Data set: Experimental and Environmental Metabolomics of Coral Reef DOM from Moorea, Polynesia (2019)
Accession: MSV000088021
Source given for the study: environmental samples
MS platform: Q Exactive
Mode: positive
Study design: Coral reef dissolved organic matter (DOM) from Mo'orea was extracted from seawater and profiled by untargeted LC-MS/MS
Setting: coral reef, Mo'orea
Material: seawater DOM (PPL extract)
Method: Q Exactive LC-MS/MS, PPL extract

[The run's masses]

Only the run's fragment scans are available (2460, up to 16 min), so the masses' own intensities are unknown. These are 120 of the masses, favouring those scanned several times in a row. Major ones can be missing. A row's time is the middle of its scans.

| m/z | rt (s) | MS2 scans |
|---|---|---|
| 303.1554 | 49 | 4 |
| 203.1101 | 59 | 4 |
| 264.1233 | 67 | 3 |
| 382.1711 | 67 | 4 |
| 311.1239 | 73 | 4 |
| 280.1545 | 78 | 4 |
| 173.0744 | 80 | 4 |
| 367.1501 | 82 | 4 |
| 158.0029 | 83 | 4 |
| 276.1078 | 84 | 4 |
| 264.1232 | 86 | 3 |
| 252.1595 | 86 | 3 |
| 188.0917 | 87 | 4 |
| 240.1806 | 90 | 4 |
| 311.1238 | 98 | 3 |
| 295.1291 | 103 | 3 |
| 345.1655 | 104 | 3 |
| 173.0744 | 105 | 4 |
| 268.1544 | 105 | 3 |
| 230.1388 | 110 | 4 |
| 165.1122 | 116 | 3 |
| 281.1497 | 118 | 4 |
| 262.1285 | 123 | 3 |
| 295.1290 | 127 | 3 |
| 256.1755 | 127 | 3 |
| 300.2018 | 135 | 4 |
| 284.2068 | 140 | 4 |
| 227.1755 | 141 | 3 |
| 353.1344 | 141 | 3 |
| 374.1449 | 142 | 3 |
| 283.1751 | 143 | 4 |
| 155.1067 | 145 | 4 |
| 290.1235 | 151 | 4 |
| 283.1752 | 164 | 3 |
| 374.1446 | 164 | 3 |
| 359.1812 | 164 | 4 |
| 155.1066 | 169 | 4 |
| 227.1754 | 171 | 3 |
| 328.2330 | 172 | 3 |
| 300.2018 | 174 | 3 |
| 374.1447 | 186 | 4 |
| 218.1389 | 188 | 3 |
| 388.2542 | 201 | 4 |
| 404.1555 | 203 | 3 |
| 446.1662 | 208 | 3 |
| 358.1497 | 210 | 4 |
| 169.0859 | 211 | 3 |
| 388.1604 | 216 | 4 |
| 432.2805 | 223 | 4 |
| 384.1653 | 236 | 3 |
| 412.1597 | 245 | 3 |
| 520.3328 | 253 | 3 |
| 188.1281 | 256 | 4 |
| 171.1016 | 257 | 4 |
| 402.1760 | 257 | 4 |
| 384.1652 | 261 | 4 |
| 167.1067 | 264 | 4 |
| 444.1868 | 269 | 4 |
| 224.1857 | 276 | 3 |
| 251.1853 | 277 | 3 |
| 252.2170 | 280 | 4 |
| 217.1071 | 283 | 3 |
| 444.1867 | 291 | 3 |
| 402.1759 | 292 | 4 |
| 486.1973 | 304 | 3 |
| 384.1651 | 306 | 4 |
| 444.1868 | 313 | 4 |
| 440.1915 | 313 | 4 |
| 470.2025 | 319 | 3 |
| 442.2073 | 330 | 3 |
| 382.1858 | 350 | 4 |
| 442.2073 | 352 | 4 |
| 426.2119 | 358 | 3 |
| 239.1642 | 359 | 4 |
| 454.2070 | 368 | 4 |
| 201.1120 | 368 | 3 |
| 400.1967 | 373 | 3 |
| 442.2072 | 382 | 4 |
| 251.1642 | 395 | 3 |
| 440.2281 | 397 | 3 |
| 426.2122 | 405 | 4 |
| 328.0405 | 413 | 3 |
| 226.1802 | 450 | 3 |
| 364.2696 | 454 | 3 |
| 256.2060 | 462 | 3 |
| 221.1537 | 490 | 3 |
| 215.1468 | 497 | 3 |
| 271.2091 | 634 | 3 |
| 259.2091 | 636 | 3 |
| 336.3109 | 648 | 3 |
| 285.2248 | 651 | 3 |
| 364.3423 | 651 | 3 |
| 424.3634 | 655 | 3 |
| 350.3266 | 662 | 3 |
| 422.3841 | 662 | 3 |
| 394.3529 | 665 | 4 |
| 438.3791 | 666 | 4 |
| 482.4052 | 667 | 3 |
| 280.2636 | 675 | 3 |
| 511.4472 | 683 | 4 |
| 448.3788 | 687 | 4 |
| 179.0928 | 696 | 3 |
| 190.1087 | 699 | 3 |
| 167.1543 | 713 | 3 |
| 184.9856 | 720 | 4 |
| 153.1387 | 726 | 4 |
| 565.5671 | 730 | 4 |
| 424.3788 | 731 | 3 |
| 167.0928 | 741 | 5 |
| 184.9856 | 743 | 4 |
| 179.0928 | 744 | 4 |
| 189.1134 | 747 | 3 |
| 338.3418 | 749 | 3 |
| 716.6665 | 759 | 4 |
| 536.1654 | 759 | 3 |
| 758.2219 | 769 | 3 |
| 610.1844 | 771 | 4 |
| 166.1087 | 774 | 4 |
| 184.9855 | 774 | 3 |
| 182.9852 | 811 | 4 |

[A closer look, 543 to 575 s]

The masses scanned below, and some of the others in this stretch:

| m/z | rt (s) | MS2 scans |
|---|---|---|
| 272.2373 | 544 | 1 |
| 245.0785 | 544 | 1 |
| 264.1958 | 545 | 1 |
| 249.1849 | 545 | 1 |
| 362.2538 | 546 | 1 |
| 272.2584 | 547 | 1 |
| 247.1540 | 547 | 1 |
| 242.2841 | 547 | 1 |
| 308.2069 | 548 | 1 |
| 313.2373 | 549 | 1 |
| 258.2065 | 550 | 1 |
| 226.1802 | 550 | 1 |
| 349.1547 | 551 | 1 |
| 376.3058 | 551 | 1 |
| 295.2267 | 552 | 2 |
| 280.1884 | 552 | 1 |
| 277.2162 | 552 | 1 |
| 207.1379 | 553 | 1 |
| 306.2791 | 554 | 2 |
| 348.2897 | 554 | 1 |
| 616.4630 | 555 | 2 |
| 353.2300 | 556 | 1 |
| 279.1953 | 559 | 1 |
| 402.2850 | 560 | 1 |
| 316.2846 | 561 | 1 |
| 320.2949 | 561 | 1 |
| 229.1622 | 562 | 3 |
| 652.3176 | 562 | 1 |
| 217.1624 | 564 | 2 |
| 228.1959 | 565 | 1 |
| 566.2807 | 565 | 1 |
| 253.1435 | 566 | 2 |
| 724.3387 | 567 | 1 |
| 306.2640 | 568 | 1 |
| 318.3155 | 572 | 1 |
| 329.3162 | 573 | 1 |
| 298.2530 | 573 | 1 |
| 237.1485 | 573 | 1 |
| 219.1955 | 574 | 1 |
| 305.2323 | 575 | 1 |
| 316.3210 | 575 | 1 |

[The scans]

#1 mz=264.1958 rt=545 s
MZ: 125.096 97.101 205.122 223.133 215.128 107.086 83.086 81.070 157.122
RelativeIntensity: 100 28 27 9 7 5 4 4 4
The ion is C16H26NO2+.
Peaks: 83.086 = C6H11+ | 97.101 = C7H13+ | 107.086 = C8H11+ | 125.096 = C8H13O+ | 205.122 = C13H17O2+ (C3H9N lost)

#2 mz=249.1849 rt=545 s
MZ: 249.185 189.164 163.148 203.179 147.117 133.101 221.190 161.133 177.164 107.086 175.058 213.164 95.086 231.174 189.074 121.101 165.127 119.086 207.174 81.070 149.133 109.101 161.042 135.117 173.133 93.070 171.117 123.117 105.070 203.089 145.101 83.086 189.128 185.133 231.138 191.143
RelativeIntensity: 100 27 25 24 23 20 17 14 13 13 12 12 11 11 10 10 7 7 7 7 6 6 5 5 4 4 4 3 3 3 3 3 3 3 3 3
The ion is C16H25O2+.
Peaks: 81.070 = C6H9+ | 83.086 = C6H11+ | 93.070 = C7H9+ | 95.086 = C7H11+ | 105.070 = C8H9+ | 107.086 = C8H11+ | 109.101 = C8H13+ | 119.086 = C9H11+ | 121.101 = C9H13+ | 123.117 = C9H15+ | 133.101 = C10H13+ | 135.117 = C10H15+ | 145.101 = C11H13+ | 147.117 = C11H15+ | 149.133 = C11H17+ | 161.133 = C12H17+ (C4H8O2 lost) | 163.148 = C12H19+ (C4H6O2 lost) | 165.127 = C11H17O+ (C5H8O lost) | 171.117 = C13H15+ | 173.133 = C13H17+ (C3H8O2 lost) | 177.164 = C13H21+ (C3H4O2 lost) | 185.133 = C14H17+ | 189.128 = C13H17O+ (C3H8O lost) | 189.164 = C14H21+ (C2H4O2 lost) | 191.143 = C13H19O+ (C3H6O lost) | 203.179 = C15H23+ (CH2O2 lost) | 207.174 = C14H23O+ (C2H2O lost) | 213.164 = C16H21+ (2 H2O lost) | 221.190 = C15H25O+ (CO lost) | 231.174 = C16H23O+ (H2O lost) | 249.185 = precursor

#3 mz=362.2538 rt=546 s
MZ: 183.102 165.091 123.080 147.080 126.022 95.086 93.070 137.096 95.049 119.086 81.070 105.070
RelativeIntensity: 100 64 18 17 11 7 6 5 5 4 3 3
C18H36NO6+; most likely C18H32O6 as [M+NH4]+. No structure assigned.
Peaks: 93.070 = C7H9+ | 95.049 = C6H7O+ | 95.086 = C7H11+ | 123.080 = C8H11O+ | 137.096 = C9H13O+ | 147.080 = C10H11O+ | 165.091 = C10H13O2+ | 183.102 = C10H15O3+

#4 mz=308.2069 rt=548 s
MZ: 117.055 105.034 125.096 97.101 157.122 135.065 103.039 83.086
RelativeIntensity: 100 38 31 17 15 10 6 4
C14H30NO6+; most likely C14H26O6 as [M+NH4]+. No structure assigned.
Peaks: 97.101 = C7H13+ | 103.039 = C4H7O3+ | 105.034 = C7H5O+ | 117.055 = C5H9O3+ | 125.096 = C8H13O+ | 135.065 = C5H11O4+ | 157.122 = C9H17O2+

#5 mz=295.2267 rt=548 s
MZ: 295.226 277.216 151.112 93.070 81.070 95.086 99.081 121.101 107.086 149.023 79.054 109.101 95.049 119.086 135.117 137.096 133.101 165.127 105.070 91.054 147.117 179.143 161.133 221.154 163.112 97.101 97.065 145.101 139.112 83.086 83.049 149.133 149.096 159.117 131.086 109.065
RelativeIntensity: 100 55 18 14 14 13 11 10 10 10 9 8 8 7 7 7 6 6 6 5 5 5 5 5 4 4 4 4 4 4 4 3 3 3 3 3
The ion is C18H31O3+.
Peaks: 79.054 = C6H7+ | 81.070 = C6H9+ | 83.049 = C5H7O+ | 83.086 = C6H11+ | 91.054 = C7H7+ | 93.070 = C7H9+ | 95.049 = C6H7O+ | 95.086 = C7H11+ | 97.065 = C6H9O+ | 97.101 = C7H13+ | 99.081 = C6H11O+ | 105.070 = C8H9+ | 107.086 = C8H11+ | 109.065 = C7H9O+ | 109.101 = C8H13+ | 119.086 = C9H11+ | 121.101 = C9H13+ | 131.086 = C10H11+ | 133.101 = C10H13+ | 135.117 = C10H15+ | 137.096 = C9H13O+ | 139.112 = C9H15O+ | 145.101 = C11H13+ | 147.117 = C11H15+ | 149.096 = C10H13O+ | 149.133 = C11H17+ | 151.112 = C10H15O+ | 159.117 = C12H15+ | 161.133 = C12H17+ | 163.112 = C11H15O+ | 165.127 = C11H17O+ | 179.143 = C12H19O+ | 221.154 = C14H21O2+ (C4H10O lost) | 277.216 = C18H29O2+ (H2O lost) | 295.226 = precursor

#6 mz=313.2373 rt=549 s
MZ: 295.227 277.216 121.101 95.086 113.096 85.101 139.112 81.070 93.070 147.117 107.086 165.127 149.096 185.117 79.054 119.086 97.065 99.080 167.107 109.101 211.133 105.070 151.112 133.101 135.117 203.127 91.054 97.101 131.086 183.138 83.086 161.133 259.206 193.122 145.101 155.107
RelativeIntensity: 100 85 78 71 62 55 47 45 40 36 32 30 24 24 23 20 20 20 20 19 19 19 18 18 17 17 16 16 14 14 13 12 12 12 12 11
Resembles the [M+H-H2O]+ spectrum of FA 18:2;O3 (m/z 311.2217); the precursor differs by +H2. That gives C18H33O4+. The scaffold is a hypothesis.
Peaks: 79.054 = C6H7+ | 81.070 = C6H9+ | 83.086 = C6H11+ | 85.101 = C6H13+ | 91.054 = C7H7+ | 93.070 = C7H9+ | 95.086 = C7H11+ | 97.065 = C6H9O+ | 97.101 = C7H13+ | 99.080 = C6H11O+ | 105.070 = C8H9+ | 107.086 = C8H11+ | 109.101 = C8H13+ | 113.096 = C7H13O+ | 119.086 = C9H11+ | 121.101 = C9H13+ | 131.086 = C10H11+ | 133.101 = C10H13+ | 135.117 = C10H15+ | 139.112 = C9H15O+ | 145.101 = C11H13+ | 147.117 = C11H15+ | 149.096 = C10H13O+ | 151.112 = C10H15O+ | 161.133 = C12H17+ | 165.127 = C11H17O+ | 259.206 = C18H27O+ (3 H2O lost) | 277.216 = C18H29O2+ (2 H2O lost) | 295.227 = C18H31O3+ (H2O lost)

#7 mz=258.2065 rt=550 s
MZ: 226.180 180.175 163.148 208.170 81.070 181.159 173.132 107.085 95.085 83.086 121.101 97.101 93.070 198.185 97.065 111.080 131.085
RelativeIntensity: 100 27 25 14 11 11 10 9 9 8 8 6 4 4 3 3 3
The ion is C14H28NO3+. Likely class: Fatty Acyls.
Peaks: 81.070 = C6H9+ | 83.086 = C6H11+ | 93.070 = C7H9+ | 95.085 = C7H11+ | 97.101 = C7H13+ | 107.085 = C8H11+ | 121.101 = C9H13+ | 163.148 = C12H19+ | 173.132 = C13H17+ | 180.175 = C12H22N+ (C2H6O3 lost) | 181.159 = C12H21O+ (C2H7NO2 lost) | 198.185 = C12H24NO+ (C2H4O2 lost) | 208.170 = C13H22NO+ | 226.180 = C13H24NO2+ (CH4O lost)

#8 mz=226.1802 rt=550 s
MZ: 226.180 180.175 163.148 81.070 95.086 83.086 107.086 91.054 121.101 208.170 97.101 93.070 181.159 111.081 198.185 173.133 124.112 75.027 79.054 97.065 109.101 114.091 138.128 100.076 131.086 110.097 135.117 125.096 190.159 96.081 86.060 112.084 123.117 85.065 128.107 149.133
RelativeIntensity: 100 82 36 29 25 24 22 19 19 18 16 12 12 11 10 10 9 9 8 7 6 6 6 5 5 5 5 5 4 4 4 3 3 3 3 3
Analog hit: Brassylic acid | O=C(O)CCCCCCCCCCCC(=O)O | [M+H-H2O]+ | delta -0.9840 | +HN -O. That gives C13H24NO2+. Suggests O replaced by NH (such as acid to amide). The formula is firmer than the structure.
Peaks: 79.054 = C6H7+ | 81.070 = C6H9+ | 83.086 = C6H11+ | 85.065 = C5H9O+ | 91.054 = C7H7+ | 93.070 = C7H9+ | 95.086 = C7H11+ | 96.081 = C6H10N+ | 97.065 = C6H9O+ | 97.101 = C7H13+ | 100.076 = C5H10NO+ | 107.086 = C8H11+ | 109.101 = C8H13+ | 110.097 = C7H12N+ | 111.081 = C7H11O+ | 114.091 = C6H12NO+ | 121.101 = C9H13+ | 123.117 = C9H15+ | 124.112 = C8H14N+ | 125.096 = C8H13O+ | 128.107 = C7H14NO+ (C6H10O lost) | 131.086 = C10H11+ | 135.117 = C10H15+ (C3H9NO2 lost) | 138.128 = C9H16N+ (C4H8O2 lost) | 149.133 = C11H17+ (C2H7NO2 lost) | 163.148 = C12H19+ (CH5NO2 lost) | 173.133 = C13H17+ (2 H2O + NH3 lost) | 180.175 = C12H22N+ (CH2O2 lost) | 181.159 = C12H21O+ (CH3NO lost) | 190.159 = C13H20N+ (2 H2O lost) | 208.170 = C13H22NO+ (H2O lost) | 226.180 = precursor

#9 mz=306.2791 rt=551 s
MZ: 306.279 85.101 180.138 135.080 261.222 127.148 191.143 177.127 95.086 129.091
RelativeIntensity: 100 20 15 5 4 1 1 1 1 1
C20H36NO+; most likely C20H35NO as [M+H]+. No structure assigned. Likely class: Benzene and substituted derivatives.
Peaks: 85.101 = C6H13+ | 127.148 = C9H19+ | 135.080 = C9H11O+ | 177.127 = C12H17O+ | 180.138 = C11H18NO+ | 191.143 = C13H19O+ | 261.222 = C18H29O+ (C2H7N lost) | 306.279 = precursor

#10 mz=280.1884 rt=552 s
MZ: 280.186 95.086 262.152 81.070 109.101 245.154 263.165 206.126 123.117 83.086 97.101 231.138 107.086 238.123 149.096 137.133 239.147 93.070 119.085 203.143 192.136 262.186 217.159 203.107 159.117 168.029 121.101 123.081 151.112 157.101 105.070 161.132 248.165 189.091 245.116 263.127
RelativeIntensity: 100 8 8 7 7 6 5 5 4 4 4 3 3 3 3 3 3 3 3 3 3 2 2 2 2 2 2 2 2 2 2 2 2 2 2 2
The ion is C14H27NNaO3+. Another ion of the same compound would help confirm this.
Peaks: 81.070 = C6H9+ | 83.086 = C6H11+ | 93.070 = C7H9+ | 95.086 = C7H11+ | 97.101 = C7H13+ | 105.070 = C8H9+ | 107.086 = C8H11+ | 109.101 = C8H13+ | 119.085 = C9H11+ | 121.101 = C9H13+ | 123.081 = C8H11O+ | 123.117 = C9H15+ | 137.133 = C10H17+ | 149.096 = C10H13O+ | 151.112 = C10H15O+ | 157.101 = C12H13+ | 159.117 = C12H15+ | 161.132 = C12H17+ | 192.136 = C10H19NNaO+ (C4H8O2 lost) | 203.143 = C14H19O+ | 280.186 = precursor

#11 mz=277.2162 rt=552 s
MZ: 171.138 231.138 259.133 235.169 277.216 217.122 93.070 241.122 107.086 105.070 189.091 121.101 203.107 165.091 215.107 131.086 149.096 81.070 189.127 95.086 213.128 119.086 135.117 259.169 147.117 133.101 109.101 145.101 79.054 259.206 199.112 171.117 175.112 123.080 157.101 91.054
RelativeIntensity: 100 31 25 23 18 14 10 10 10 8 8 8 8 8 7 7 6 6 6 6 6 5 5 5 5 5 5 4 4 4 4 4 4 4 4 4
The ion is C18H29O2+.
Peaks: 79.054 = C6H7+ | 81.070 = C6H9+ | 93.070 = C7H9+ | 95.086 = C7H11+ | 105.070 = C8H9+ | 107.086 = C8H11+ | 109.101 = C8H13+ | 119.086 = C9H11+ | 121.101 = C9H13+ | 123.080 = C8H11O+ | 131.086 = C10H11+ | 133.101 = C10H13+ | 135.117 = C10H15+ | 145.101 = C11H13+ | 147.117 = C11H15+ | 149.096 = C10H13O+ | 165.091 = C10H13O2+ | 171.138 = C10H19O2+ | 175.112 = C12H15O+ | 189.127 = C13H17O+ (C5H12O lost) | 235.169 = C15H23O2+ (C3H6 lost) | 259.206 = C18H27O+ (H2O lost) | 277.216 = precursor

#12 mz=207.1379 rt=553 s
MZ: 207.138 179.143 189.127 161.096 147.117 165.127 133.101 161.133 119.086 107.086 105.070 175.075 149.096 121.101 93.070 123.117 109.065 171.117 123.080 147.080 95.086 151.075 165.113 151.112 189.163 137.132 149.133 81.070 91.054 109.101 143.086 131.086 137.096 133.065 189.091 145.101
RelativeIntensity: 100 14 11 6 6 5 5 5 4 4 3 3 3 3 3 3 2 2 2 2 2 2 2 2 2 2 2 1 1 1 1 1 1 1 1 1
The ion is C13H19O2+.
Peaks: 81.070 = C6H9+ | 91.054 = C7H7+ | 93.070 = C7H9+ | 95.086 = C7H11+ | 105.070 = C8H9+ | 107.086 = C8H11+ | 109.065 = C7H9O+ (C6H10O lost) | 109.101 = C8H13+ (C5H6O2 lost) | 119.086 = C9H11+ (C4H8O2 lost) | 121.101 = C9H13+ (C4H6O2 lost) | 123.080 = C8H11O+ (C5H8O lost) | 123.117 = C9H15+ (C4H4O2 lost) | 131.086 = C10H11+ (C3H8O2 lost) | 133.065 = C9H9O+ (C4H10O lost) | 133.101 = C10H13+ (C3H6O2 lost) | 137.096 = C9H13O+ (C4H6O lost) | 137.132 = C10H17+ (C3H2O2 lost) | 143.086 = C11H11+ | 145.101 = C11H13+ (C2H6O2 lost) | 147.080 = C10H11O+ (C3H8O lost) | 147.117 = C11H15+ (C2H4O2 lost) | 149.096 = C10H13O+ (C3H6O lost) | 149.133 = C11H17+ (C2H2O2 lost) | 151.075 = C9H11O2+ (C4H8 lost) | 151.112 = C10H15O+ (C3H4O lost) | 161.096 = C11H13O+ (C2H6O lost) | 161.133 = C12H17+ (CH2O2 lost) | 165.127 = C11H17O+ (C2H2O lost) | 171.117 = C13H15+ (2 H2O lost) | 179.143 = C12H19O+ (CO lost) | 189.127 = C13H17O+ (H2O lost) | 207.138 = precursor
Possible structures for C13H18O2 [M+H]+ (probability): 0.06 3,5,5-trimethyl-4-[(E)-3-oxobut-1-enyl]cyclohex-3-en-1-one, CC(=O)C=CC1=C(C)CC(=O)CC1(C)C | 0.04 4-Oxo-b-ionone, CC(=O)C=CC1=C(C)C(=O)CCC1(C)C | 0.90 none of these

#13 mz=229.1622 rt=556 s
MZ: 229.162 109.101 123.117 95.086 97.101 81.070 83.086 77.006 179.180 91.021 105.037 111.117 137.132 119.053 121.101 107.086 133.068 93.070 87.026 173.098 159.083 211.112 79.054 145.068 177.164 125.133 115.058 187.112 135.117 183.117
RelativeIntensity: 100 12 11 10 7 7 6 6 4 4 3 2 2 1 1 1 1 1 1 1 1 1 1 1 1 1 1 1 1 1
C13H25OS+; most likely C13H24OS as [M+H]+. No structure assigned.
Peaks: 77.006 = C2H5OS+ | 79.054 = C6H7+ | 81.070 = C6H9+ | 83.086 = C6H11+ | 87.026 = C4H7S+ | 91.021 = C3H7OS+ | 93.070 = C7H9+ | 95.086 = C7H11+ | 97.101 = C7H13+ | 105.037 = C4H9OS+ | 107.086 = C8H11+ | 109.101 = C8H13+ | 111.117 = C8H15+ | 115.058 = C6H11S+ | 119.053 = C5H11OS+ | 121.101 = C9H13+ | 123.117 = C9H15+ | 125.133 = C9H17+ | 133.068 = C6H13OS+ (C7H12 lost) | 135.117 = C10H15+ | 137.132 = C10H17+ (C3H8OS lost) | 145.068 = C7H13OS+ (C6H12 lost) | 159.083 = C8H15OS+ (C5H10 lost) | 177.164 = C13H21+ | 179.180 = C13H23+ (H2OS lost) | 229.162 = precursor

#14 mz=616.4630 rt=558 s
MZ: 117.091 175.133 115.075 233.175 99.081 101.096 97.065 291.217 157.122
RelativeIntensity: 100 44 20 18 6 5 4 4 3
[M+NH4]+ of C30H62O11: PPG (10), CC(O)COC(C)COC(C)COC(C)COC(C)COC(C)COC(C)COC(C)COC(C)COC(C)CO, or an isomer much like it.
Peaks: 97.065 = C6H9O+ | 99.081 = C6H11O+ | 101.096 = C6H13O+ | 115.075 = C6H11O2+ | 117.091 = C6H13O2+ | 175.133 = C9H19O3+ | 233.175 = C12H25O4+
Possible structures for C30H62O11 [M+NH4]+ (probability): 0.48 PPG (10), CC(O)COC(C)COC(C)COC(C)COC(C)COC(C)COC(C)COC(C)COC(C)COC(C)CO | 0.10 CC(O)COC(C)COC(C)COC(C)COC(C)COCC(C)OCC(C)OCC(C)OCC(C)OCC(C)O | 0.42 none of these

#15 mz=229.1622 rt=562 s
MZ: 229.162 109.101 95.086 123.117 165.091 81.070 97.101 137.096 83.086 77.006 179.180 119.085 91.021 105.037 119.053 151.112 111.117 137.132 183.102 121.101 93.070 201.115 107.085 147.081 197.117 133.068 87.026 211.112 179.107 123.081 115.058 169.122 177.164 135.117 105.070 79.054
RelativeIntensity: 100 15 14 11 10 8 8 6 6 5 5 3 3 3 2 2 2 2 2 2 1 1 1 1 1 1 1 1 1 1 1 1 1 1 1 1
C13H25OS+; most likely C13H24OS as [M+H]+. No structure assigned.
Peaks: 77.006 = C2H5OS+ | 79.054 = C6H7+ | 81.070 = C6H9+ | 83.086 = C6H11+ | 87.026 = C4H7S+ | 91.021 = C3H7OS+ | 93.070 = C7H9+ | 95.086 = C7H11+ | 97.101 = C7H13+ | 105.037 = C4H9OS+ | 105.070 = C8H9+ | 107.085 = C8H11+ | 109.101 = C8H13+ | 111.117 = C8H15+ | 115.058 = C6H11S+ | 119.053 = C5H11OS+ | 119.085 = C9H11+ | 121.101 = C9H13+ | 123.081 = C8H11O+ | 123.117 = C9H15+ | 133.068 = C6H13OS+ (C7H12 lost) | 135.117 = C10H15+ | 137.096 = C9H13O+ | 137.132 = C10H17+ (C3H8OS lost) | 151.112 = C10H15O+ | 177.164 = C13H21+ | 179.180 = C13H23+ (H2OS lost) | 229.162 = precursor

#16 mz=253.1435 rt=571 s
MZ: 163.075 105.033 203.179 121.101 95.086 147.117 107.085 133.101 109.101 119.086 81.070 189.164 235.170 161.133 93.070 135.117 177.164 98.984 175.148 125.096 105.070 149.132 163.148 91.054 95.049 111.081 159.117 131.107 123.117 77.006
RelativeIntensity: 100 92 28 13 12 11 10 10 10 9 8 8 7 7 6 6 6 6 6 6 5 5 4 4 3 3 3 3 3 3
C14H21O4+; most likely C14H20O4 as [M+H]+. No structure assigned. Likely class: Benzene and substituted derivatives.
Peaks: 81.070 = C6H9+ | 93.070 = C7H9+ | 95.086 = C7H11+ | 105.033 = C7H5O+ | 105.070 = C8H9+ | 107.085 = C8H11+ | 109.101 = C8H13+ | 119.086 = C9H11+ | 121.101 = C9H13+ | 125.096 = C8H13O+ | 133.101 = C10H13+ | 135.117 = C10H15+ | 147.117 = C11H15+ | 149.132 = C11H17+ | 161.133 = C12H17+ (C2H4O4 lost) | 163.075 = C10H11O2+ (C4H10O2 lost) | 175.148 = C13H19+ (CH2O4 lost)
Possible structures for C14H20O4 [M+H]+ (probability): 0.09 1-(1-methoxypropan-2-yloxy)propan-2-yl benzoate, COCC(C)OCC(C)OC(=O)c1ccccc1 | 0.07 3-(3-methoxypropoxy)propyl benzoate, COCCCOCCCOC(=O)c1ccccc1 | 0.05 2-(2-methoxypropoxy)propyl benzoate, COC(C)COC(C)COC(=O)c1ccccc1 | 0.79 none of these

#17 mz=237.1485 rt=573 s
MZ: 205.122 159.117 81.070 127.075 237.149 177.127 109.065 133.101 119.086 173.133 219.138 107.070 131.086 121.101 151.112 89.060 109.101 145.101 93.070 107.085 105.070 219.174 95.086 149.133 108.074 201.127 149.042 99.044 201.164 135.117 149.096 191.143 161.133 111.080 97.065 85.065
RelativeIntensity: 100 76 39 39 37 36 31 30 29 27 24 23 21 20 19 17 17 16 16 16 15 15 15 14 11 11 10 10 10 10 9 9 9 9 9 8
C14H21O3+; most likely C14H20O3 as [M+H]+. No structure assigned.
Peaks: 81.070 = C6H9+ | 85.065 = C5H9O+ | 93.070 = C7H9+ | 95.086 = C7H11+ | 97.065 = C6H9O+ | 99.044 = C5H7O2+ | 105.070 = C8H9+ | 107.070 = C4H11O3+ | 107.085 = C8H11+ | 109.065 = C7H9O+ | 109.101 = C8H13+ | 111.080 = C7H11O+ | 119.086 = C9H11+ | 121.101 = C9H13+ | 127.075 = C7H11O2+ | 131.086 = C10H11+ | 133.101 = C10H13+ | 135.117 = C10H15+ | 145.101 = C11H13+ (C3H8O3 lost) | 149.096 = C10H13O+ (C4H8O2 lost) | 149.133 = C11H17+ (C3H4O3 lost) | 151.112 = C10H15O+ (C4H6O2 lost) | 159.117 = C12H15+ (C2H6O3 lost) | 161.133 = C12H17+ (C2H4O3 lost) | 173.133 = C13H17+ (CH2O2 + H2O lost) | 177.127 = C12H17O+ (C2H4O2 lost) | 191.143 = C13H19O+ (CH2O2 lost) | 201.127 = C14H17O+ (2 H2O lost) | 205.122 = C13H17O2+ (CH4O lost) | 219.138 = C14H19O2+ (H2O lost) | 237.149 = precursor
Possible structures for C14H20O3 [M+H]+ (probability): 0.07 COC(=O)C1=CC2(C)C(C)CCCC2CC1=O | 0.03 COC(=O)C1C(=O)CCC2(C)C(C)=CCCC12 | 0.90 none of these

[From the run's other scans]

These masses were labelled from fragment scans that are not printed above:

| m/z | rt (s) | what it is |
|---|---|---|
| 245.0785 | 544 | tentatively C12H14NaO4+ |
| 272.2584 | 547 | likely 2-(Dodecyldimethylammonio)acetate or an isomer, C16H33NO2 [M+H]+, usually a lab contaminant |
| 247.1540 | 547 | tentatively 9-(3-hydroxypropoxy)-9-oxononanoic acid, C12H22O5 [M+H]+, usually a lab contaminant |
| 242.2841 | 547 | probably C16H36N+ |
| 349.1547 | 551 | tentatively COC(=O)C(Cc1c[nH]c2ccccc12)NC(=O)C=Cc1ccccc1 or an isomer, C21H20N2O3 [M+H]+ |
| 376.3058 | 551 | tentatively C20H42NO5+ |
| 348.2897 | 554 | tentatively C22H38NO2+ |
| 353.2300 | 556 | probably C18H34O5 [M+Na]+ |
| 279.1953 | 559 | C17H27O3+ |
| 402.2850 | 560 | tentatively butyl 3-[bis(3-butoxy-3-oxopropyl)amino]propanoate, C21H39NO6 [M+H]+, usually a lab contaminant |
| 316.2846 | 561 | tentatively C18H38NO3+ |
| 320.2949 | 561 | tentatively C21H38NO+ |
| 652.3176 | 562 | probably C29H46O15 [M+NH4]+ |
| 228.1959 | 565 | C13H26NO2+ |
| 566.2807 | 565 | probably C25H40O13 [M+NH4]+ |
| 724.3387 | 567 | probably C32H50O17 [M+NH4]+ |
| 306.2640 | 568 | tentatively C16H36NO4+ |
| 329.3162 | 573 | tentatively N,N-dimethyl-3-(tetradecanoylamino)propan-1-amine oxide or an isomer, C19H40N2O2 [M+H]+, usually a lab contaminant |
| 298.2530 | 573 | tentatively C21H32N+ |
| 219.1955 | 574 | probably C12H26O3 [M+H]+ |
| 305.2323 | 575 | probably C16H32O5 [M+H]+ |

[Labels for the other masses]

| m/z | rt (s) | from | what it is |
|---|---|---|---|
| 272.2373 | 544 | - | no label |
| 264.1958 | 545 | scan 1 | C16H26NO2+ |
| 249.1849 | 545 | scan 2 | C16H25O2+ |
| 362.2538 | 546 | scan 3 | probably C18H32O6 [M+NH4]+ |
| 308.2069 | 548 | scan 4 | probably C14H26O6 [M+NH4]+ |
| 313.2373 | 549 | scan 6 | C18H33O4+ |
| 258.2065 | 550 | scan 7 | C14H28NO3+ |
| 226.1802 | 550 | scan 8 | C13H24NO2+ |
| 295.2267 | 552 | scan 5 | C18H31O3+ |
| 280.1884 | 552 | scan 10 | probably C14H27NNaO3+ |
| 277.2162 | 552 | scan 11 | C18H29O2+ |
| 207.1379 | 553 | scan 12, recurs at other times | C13H19O2+ (perhaps background, or a peak's tail) |
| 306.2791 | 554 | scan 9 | probably C20H35NO [M+H]+ |
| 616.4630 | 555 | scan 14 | PPG (10) or an isomer, C30H62O11 [M+NH4]+, usually a lab contaminant |
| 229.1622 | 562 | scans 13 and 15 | probably C13H24OS [M+H]+ |
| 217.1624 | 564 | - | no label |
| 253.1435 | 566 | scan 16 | probably C14H20O4 [M+H]+ |
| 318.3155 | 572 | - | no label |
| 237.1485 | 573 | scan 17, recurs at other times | probably C14H20O3 [M+H]+ (perhaps background, or a peak's tail) |
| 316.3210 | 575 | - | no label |